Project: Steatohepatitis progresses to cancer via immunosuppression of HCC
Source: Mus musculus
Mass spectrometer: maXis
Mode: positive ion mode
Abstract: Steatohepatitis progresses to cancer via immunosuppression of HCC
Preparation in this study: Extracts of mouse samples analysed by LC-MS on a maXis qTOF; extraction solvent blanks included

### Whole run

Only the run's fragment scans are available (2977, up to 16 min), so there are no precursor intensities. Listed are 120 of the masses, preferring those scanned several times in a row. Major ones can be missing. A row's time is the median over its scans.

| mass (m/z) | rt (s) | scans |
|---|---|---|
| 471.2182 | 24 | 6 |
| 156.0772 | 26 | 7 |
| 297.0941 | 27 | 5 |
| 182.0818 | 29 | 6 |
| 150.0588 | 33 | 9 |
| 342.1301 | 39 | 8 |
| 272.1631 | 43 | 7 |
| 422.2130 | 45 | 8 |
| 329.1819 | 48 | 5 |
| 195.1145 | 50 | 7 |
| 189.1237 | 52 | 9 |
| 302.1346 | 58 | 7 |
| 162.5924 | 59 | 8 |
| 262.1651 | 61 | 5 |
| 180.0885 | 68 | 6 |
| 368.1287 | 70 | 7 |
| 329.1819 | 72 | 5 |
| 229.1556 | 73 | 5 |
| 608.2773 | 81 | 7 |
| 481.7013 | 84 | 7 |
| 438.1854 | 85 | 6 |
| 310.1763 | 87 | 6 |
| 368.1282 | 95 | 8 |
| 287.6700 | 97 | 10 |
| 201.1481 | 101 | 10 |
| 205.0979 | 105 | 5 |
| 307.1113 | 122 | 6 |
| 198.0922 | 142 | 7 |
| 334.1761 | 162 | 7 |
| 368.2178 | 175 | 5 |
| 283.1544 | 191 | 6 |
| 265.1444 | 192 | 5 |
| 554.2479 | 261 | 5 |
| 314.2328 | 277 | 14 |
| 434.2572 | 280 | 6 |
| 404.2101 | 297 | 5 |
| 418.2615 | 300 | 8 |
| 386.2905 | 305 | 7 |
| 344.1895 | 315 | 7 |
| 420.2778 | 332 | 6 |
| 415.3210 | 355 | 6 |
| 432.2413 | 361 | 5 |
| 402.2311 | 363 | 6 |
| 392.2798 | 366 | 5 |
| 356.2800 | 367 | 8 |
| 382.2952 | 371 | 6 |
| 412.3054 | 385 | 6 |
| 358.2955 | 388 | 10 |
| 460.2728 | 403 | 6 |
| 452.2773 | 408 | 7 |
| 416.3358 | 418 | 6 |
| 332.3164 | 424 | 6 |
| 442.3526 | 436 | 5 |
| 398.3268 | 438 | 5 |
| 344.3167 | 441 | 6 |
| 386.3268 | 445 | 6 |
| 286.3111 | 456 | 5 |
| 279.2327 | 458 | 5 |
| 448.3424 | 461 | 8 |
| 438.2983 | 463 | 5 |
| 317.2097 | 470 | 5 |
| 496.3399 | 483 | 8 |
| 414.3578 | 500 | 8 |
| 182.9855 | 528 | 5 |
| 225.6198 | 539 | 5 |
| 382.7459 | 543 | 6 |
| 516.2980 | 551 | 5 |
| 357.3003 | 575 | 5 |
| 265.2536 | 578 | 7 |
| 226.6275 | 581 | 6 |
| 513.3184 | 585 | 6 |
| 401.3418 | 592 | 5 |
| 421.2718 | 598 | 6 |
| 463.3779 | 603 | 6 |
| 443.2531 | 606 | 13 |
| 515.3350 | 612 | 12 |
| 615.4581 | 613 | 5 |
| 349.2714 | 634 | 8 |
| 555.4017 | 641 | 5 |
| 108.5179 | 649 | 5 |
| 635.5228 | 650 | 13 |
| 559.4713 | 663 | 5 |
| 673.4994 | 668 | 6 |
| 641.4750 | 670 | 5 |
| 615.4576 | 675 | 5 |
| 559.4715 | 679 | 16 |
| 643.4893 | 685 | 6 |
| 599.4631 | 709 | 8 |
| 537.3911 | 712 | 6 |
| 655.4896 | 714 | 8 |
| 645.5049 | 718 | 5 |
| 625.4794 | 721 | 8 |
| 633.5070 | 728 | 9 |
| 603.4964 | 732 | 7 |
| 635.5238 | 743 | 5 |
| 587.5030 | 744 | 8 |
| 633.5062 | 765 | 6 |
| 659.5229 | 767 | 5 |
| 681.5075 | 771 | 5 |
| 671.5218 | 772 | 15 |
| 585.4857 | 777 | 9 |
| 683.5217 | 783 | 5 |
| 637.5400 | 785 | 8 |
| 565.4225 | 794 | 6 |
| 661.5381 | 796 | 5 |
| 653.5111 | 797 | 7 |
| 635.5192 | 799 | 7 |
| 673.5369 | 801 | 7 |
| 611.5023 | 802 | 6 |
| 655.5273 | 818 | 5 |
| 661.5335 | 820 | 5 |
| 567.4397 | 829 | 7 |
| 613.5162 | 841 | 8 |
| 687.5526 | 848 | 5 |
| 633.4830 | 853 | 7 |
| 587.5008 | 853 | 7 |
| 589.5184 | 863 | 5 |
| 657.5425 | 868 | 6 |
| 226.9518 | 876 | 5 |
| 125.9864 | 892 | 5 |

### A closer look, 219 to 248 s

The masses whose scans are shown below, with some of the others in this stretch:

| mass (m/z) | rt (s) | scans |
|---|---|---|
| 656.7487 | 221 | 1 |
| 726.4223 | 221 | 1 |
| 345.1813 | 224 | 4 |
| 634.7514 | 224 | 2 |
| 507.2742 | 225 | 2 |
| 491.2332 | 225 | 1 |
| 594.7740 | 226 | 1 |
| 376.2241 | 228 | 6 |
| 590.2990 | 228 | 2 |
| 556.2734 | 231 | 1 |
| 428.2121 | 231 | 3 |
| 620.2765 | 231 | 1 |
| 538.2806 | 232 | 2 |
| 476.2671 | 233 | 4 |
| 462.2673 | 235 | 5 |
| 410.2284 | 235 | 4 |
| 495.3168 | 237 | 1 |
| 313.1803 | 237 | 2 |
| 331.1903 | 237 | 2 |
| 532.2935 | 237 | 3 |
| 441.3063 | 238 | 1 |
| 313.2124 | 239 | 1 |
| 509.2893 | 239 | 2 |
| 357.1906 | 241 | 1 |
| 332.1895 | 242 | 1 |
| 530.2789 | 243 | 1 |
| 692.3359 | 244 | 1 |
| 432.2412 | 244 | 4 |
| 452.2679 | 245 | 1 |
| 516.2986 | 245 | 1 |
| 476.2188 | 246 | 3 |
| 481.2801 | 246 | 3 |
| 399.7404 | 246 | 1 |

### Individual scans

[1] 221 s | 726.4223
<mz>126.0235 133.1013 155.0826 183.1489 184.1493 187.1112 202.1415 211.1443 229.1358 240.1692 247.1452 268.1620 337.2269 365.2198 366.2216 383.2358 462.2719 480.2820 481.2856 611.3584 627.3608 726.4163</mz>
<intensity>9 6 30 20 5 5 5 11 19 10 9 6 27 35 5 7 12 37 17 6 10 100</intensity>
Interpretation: By mass alone: 133.1013 C10H13+.

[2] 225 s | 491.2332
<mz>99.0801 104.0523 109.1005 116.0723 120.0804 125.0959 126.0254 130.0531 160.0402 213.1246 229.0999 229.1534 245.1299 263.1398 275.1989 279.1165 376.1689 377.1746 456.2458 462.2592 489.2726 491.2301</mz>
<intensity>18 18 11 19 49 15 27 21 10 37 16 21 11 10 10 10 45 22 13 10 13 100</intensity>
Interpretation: By mass alone: 120.0804 C8H10N+. Often a marker: 120.0804 (phenylalanine immonium); isomers are possible.

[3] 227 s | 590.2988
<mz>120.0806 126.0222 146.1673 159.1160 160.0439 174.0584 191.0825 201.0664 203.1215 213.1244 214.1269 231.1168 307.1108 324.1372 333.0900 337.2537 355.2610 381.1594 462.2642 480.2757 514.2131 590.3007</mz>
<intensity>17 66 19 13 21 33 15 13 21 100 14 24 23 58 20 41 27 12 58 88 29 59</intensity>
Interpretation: Ion C29H44N5O6S+, likely [M+H]+ of C29H43N5O6S; structure open. Confidence 0.93. Likely class: Polypeptides.
Peaks:
  120.0806 C8H10N+
  126.0222 C2H8NO3S+
  159.1160 C12H15+
  160.0439 C6H10NO2S+
  174.0584 C7H12NO2S+
  191.0825 C10H11N2O2+
  203.1215 C9H19N2OS+
  213.1244 C10H17N2O3+
  333.0900 C16H17N2O4S+
  355.2610 C19H35N2O4+
  381.1594 C17H25N4O4S+
  462.2642 C21H40N3O6S+
  480.2757 C26H42NO5S+
  514.2131 C27H34N2O6S+•
  590.3007 C29H44N5O6S+ precursor
Ranked candidates for C29H43N5O6S [M+H]+:
  10% CSCCC(NC(=O)C(N)C(C)C)C(=O)NC(Cc1ccccc1)C(=O)N1CCCC1C(=O)N1CCCC1C(=O)O (in silico)
  90% not listed

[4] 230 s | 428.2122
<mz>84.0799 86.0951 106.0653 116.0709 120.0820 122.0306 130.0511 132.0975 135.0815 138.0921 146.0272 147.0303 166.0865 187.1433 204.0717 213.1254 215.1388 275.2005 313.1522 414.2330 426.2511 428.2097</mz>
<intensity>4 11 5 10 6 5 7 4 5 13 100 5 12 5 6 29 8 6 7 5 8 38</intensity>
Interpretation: By mass alone: 138.0921 C8H12NO+, 116.0709 C5H10NO2+.

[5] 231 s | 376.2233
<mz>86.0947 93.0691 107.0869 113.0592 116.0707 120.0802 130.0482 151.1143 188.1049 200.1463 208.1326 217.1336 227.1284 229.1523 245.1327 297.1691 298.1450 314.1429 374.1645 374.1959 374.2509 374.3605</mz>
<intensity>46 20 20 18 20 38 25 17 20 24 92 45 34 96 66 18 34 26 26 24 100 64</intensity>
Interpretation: Tentative composition C20H30N3O4+.

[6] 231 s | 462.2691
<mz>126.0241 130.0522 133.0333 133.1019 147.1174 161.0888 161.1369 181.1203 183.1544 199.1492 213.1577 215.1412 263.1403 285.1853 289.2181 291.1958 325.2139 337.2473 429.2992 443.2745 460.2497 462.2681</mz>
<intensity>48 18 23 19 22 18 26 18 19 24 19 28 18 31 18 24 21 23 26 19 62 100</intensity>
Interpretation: By mass alone: 147.1174 C11H15+, 133.1019 C10H13+.

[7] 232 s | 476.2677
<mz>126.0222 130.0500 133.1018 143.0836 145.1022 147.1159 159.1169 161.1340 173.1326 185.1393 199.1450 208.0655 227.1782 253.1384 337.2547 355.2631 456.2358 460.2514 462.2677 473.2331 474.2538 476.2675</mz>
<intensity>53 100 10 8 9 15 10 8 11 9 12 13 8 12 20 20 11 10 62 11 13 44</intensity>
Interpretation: By mass alone: 173.1326 C13H17+, 159.1169 C12H15+, 145.1022 C11H13+, 133.1018 C10H13+, 130.0500 C5H8NO3+.

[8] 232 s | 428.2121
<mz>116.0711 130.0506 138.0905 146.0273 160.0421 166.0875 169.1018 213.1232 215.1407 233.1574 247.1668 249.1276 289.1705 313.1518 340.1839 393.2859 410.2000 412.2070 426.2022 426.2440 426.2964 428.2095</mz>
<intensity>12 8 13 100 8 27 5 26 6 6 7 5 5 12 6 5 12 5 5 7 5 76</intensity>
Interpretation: Neutral losses: H2O to 410.2000. By mass alone: 166.0875 C9H12NO2+, 130.0506 C5H8NO3+, 116.0711 C5H10NO2+.

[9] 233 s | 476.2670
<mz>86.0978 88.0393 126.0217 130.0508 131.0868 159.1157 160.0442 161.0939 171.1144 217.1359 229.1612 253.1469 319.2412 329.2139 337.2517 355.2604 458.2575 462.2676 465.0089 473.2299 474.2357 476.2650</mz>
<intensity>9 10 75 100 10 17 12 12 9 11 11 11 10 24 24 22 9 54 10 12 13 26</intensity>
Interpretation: By mass alone: 131.0868 C10H11+, 130.0508 C5H8NO3+, 88.0393 C3H6NO2+.

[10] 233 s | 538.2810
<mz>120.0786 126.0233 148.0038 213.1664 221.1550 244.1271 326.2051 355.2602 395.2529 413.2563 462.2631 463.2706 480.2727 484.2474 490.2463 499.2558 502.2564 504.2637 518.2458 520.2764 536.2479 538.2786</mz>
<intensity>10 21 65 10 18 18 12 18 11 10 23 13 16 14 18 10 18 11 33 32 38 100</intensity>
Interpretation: Ion C26H45NNaO7S+, likely [M+Na]+ of C26H45NO7S; structure open.

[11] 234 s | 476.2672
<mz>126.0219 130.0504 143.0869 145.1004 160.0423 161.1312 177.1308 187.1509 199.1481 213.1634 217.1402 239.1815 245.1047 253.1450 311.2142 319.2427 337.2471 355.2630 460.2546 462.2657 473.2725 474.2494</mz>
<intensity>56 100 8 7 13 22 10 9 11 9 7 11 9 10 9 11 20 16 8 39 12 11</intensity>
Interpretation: By mass alone: 130.0504 C5H8NO3+.

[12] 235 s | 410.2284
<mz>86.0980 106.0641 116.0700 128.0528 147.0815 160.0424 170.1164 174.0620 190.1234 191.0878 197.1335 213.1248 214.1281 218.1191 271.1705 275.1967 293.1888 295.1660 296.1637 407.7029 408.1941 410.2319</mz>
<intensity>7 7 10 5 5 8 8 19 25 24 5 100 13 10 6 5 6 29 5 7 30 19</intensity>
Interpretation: Ion C20H32N3O6+, likely [M+H]+ of C20H31N3O6; structure open. Confidence 0.75. Likely class: Carboxylic acids and derivatives.
Peaks:
  106.0641 C7H8N+
  116.0700 C5H10NO2+
  147.0815 C10H11O+
  190.1234 C12H16NO+
  197.1335 C15H17+
  213.1248 C10H17N2O3+
  218.1191 C13H16NO2+
  271.1705 C18H23O2+
  275.1967 C13H27N2O4+
  295.1660 C15H23N2O4+
  296.1637 C19H22NO2+
  410.2319 C20H32N3O6+ precursor
Ranked candidates for C20H31N3O6 [M+H]+:
  38% CC(C)(C)OC(=O)N1CCCC1C(=O)N1CCCC1C(=O)N1CCCC1C(=O)O
  12% O=CN(O)CC(CC1CCCC1)C(=O)N1CCCC1C(=O)NC(=O)OC1CCC1
  50% not listed

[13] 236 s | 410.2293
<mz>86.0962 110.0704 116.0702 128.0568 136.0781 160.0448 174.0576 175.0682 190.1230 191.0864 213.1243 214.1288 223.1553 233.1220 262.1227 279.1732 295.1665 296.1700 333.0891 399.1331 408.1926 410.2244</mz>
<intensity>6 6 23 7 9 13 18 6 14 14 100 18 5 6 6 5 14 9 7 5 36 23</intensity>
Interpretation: Tentative composition C20H32N3O6+. Confidence 0.65.
Peaks:
  86.0962 C5H12N+
  110.0704 C5H8N3+
  116.0702 C5H10NO2+
  190.1230 C12H16NO+
  191.0864 C15H11+
  213.1243 C10H17N2O3+
  223.1553 C10H23O5+
  262.1227 C18H16NO+
  295.1665 C15H23N2O4+
  410.2244 C20H32N3O6+ precursor
Ranked candidates for C20H31N3O6 [M+H]+:
  38% CC(C)(C)OC(=O)N1CCCC1C(=O)N1CCCC1C(=O)N1CCCC1C(=O)O
  62% not listed

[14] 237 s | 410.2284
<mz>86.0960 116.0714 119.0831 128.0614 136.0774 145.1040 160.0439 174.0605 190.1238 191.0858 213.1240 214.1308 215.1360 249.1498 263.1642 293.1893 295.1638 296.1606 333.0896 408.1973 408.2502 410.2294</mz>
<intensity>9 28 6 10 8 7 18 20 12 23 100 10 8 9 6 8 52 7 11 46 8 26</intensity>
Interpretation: Ion C20H32N3O6+, likely [M+H]+ of C20H31N3O6; structure open. A better scan would help confirm this. Confidence 0.70.
Peaks:
  86.0960 C5H12N+
  116.0714 C5H10NO2+
  190.1238 C12H16NO+
  191.0858 C15H11+
  213.1240 C10H17N2O3+
  249.1498 C15H21O3+
  263.1642 C16H23O3+
  295.1638 C15H23N2O4+
  296.1606 C14H22N3O4+
  410.2294 C20H32N3O6+ precursor
Ranked candidates for C20H31N3O6 [M+H]+:
  24% CC(C)(C)OC(=O)N1CCCC1C(=O)N1CCCC1C(=O)N1CCCC1C(=O)O
  7% O=CN(O)CC(CC1CCCC1)C(=O)N1CCCC1C(=O)NC(=O)OC1CCC1
  69% not listed

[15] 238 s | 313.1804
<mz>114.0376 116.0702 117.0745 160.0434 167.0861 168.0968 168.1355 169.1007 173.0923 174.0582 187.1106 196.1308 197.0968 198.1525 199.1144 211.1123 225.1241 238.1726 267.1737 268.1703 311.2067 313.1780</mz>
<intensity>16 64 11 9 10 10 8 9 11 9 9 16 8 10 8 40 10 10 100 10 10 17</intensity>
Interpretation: Ion C20H25O3+, likely [M+H]+ of C20H24O3; structure open. Confidence 0.74.
Peaks:
  167.0861 C13H11+
  169.1007 C13H13+
  197.0968 C14H13O+
  211.1123 C15H15O+
  238.1726 C18H22+•
  267.1737 C19H23O+
  313.1780 C20H25O3+ precursor

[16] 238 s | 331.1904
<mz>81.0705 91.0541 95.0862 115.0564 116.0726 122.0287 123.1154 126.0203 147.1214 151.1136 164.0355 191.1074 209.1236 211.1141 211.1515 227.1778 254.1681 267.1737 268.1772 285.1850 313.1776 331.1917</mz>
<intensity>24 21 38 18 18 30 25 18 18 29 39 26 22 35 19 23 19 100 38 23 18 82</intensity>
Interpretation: Neutral losses: CH2O2 to 285.1850, CH2O2 + H2O to 267.1737. By mass alone: 95.0862 C7H11+, 91.0541 C7H7+, 81.0705 C6H9+. Often a marker: 91.0541 (benzyl or tropylium); isomers are possible.

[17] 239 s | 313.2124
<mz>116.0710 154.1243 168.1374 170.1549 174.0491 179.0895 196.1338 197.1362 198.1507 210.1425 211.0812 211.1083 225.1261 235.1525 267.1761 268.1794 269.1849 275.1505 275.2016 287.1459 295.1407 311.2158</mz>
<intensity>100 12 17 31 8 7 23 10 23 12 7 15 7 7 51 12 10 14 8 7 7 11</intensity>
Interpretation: Ion C16H29N2O4+, likely [M+H]+ of C16H28N2O4; structure open. Confidence 0.90. Likely class: Carboxylic acids and derivatives.
Peaks:
  116.0710 C5H10NO2+
  168.1374 C10H18NO+
  170.1549 C10H20NO+
  196.1338 C11H18NO2+
  211.1083 C10H15N2O3+
  269.1849 C14H25N2O3+

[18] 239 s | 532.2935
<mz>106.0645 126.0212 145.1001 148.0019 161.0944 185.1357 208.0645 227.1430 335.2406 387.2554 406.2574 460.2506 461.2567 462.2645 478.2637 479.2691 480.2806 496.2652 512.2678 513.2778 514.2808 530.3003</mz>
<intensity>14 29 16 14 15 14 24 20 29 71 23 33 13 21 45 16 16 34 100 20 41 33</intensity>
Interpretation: Tentative composition C26H46NO8S+. Confidence 0.84. Likely class: Steroids and steroid derivatives.
Peaks:
  106.0645 C7H8N+
  126.0212 C2H8NO3S+
  185.1357 C11H21S+
  208.0645 C7H14NO4S+
  227.1430 C16H19O+
  335.2406 C21H35OS+
  406.2574 C23H36NO5+
  460.2506 C26H38NO4S+
  478.2637 C26H40NO5S+
  513.2778 C26H43NO7S+•
  514.2808 C26H44NO7S+
Ranked candidates for C26H45NO8S [M+H]+:
  19% CCC12CCC(O)CC1C(O)C(O)C1C3CCC(C(C)CCC(=O)NCCS(=O)(=O)O)C3C(O)CC12
  12% CC(CCC(=O)NCCS(=O)(=O)O)C1CCC2C3C(O)CC4C(O)C(O)CCC4(C)C3CC(O)C12C
  5% CC(CCC(=O)NCCS(=O)(=O)O)C1CCC2(O)C3C(O)CC4CC(O)CC(O)C4(C)C3CCC12C
  3% CC(CCC(=O)NCCS(=O)(=O)O)C1CCC2C3C(O)C(O)C4CC(O)CCC4(C)C3CC(O)C12C (in silico)
  61% not listed

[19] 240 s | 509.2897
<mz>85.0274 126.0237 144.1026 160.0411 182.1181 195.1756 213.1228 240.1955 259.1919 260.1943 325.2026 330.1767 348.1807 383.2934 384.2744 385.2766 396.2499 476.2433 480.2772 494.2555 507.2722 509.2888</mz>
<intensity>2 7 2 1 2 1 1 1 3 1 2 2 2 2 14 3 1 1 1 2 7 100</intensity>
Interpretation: Ion C23H45N2O8S+, likely [M+H]+ of C23H44N2O8S; structure open. Confidence 0.88.
Peaks:
  85.0274 C4H5O2+
  126.0237 C5H6N2S+•
  144.1026 C7H14NO2+
  182.1181 C10H16NO2+
  195.1756 C13H23O+
  213.1228 C10H17N2O3+
  240.1955 C14H26NO2+
  259.1919 C14H27O4+
  330.1767 C15H26N2O6+•
  383.2934 C21H39N2O4+
  384.2744 C21H38NO5+
  509.2888 C23H45N2O8S+ precursor
Ranked candidates for C23H44N2O8S [M+H]+:
  21% C[N+](C)(C)CC(CC(=O)[O-])OC(=O)CCCCCCCCCCCCC(=O)NCCS(=O)(=O)O (in silico)
  79% not listed

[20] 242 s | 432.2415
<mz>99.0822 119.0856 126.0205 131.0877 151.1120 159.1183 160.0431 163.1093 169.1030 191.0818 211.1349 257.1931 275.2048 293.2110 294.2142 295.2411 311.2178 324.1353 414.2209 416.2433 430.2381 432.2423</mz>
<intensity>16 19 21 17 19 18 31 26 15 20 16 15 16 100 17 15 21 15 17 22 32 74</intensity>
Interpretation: By mass alone: 119.0856 C9H11+.

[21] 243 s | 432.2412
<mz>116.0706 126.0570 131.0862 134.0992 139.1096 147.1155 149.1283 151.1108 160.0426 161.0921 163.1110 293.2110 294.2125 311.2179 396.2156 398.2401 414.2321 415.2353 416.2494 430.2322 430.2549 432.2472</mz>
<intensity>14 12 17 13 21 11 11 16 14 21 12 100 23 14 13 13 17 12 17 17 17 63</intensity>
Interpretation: Neutral losses: H2O to 414.2321. By mass alone: 161.0921 C6H13N2O3+, 149.1283 C6H17N2O2+, 131.0862 C10H11+, 116.0706 C5H10NO2+.

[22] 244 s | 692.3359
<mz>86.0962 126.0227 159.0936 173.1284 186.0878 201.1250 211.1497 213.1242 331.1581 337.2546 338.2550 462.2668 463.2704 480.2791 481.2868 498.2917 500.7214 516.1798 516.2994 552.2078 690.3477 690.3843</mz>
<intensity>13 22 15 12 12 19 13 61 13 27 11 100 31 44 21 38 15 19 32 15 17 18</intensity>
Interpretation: By mass alone: 86.0962 C5H12N+.

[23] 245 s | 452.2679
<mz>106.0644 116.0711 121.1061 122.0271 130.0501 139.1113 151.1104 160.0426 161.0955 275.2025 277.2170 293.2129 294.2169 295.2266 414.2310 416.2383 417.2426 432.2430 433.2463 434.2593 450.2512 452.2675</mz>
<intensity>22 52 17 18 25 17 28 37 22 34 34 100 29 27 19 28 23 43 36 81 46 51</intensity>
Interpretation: Neutral losses: H2O to 434.2593. By mass alone: 130.0501 C5H8NO3+, 116.0711 C5H10NO2+.

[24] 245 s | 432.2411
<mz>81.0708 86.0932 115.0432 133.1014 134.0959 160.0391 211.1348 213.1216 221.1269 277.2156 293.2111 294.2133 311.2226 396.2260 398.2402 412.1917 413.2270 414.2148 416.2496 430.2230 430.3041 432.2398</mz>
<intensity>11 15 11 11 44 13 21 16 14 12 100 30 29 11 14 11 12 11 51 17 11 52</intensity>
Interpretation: By mass alone: 134.0959 C9H12N+, 133.1014 C10H13+, 81.0708 C6H9+.

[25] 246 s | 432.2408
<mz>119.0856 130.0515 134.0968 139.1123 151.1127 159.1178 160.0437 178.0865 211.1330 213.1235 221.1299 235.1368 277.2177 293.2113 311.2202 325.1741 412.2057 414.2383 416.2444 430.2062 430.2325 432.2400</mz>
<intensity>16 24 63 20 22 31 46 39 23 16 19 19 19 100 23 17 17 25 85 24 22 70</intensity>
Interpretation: By mass alone: 159.1178 C12H15+, 151.1127 C10H15O+, 139.1123 C9H15O+, 134.0968 C9H12N+, 119.0856 C9H11+.

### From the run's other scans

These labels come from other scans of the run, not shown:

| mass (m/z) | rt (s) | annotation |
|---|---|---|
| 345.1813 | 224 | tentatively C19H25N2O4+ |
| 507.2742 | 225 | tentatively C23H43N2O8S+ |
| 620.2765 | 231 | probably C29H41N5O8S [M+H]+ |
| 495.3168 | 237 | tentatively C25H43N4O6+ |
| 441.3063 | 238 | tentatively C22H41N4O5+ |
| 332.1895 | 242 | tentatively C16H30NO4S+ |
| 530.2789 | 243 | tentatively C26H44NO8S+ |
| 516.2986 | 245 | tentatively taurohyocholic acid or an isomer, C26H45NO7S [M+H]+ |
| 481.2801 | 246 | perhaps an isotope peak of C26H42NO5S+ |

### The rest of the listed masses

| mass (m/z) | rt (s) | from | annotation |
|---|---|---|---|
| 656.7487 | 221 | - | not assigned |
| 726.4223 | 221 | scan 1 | not assigned |
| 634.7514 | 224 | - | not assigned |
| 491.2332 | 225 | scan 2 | not assigned |
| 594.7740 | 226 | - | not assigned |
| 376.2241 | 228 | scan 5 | tentatively C20H30N3O4+ |
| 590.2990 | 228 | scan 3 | probably C29H43N5O6S [M+H]+ |
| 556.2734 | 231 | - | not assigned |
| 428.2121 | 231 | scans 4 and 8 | not assigned |
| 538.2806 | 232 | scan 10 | probably C26H45NO7S [M+Na]+ |
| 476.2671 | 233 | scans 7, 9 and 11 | not assigned |
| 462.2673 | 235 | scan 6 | not assigned |
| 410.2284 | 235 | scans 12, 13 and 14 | probably C20H31N3O6 [M+H]+ |
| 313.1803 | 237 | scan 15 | probably C20H24O3 [M+H]+ |
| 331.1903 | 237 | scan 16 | not assigned |
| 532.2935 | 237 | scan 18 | tentatively C26H46NO8S+ |
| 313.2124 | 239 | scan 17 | probably C16H28N2O4 [M+H]+ |
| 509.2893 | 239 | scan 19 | probably C23H44N2O8S [M+H]+ |
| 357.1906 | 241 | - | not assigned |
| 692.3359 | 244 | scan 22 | not assigned |
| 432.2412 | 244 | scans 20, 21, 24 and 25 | not assigned |
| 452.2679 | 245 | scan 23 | not assigned |
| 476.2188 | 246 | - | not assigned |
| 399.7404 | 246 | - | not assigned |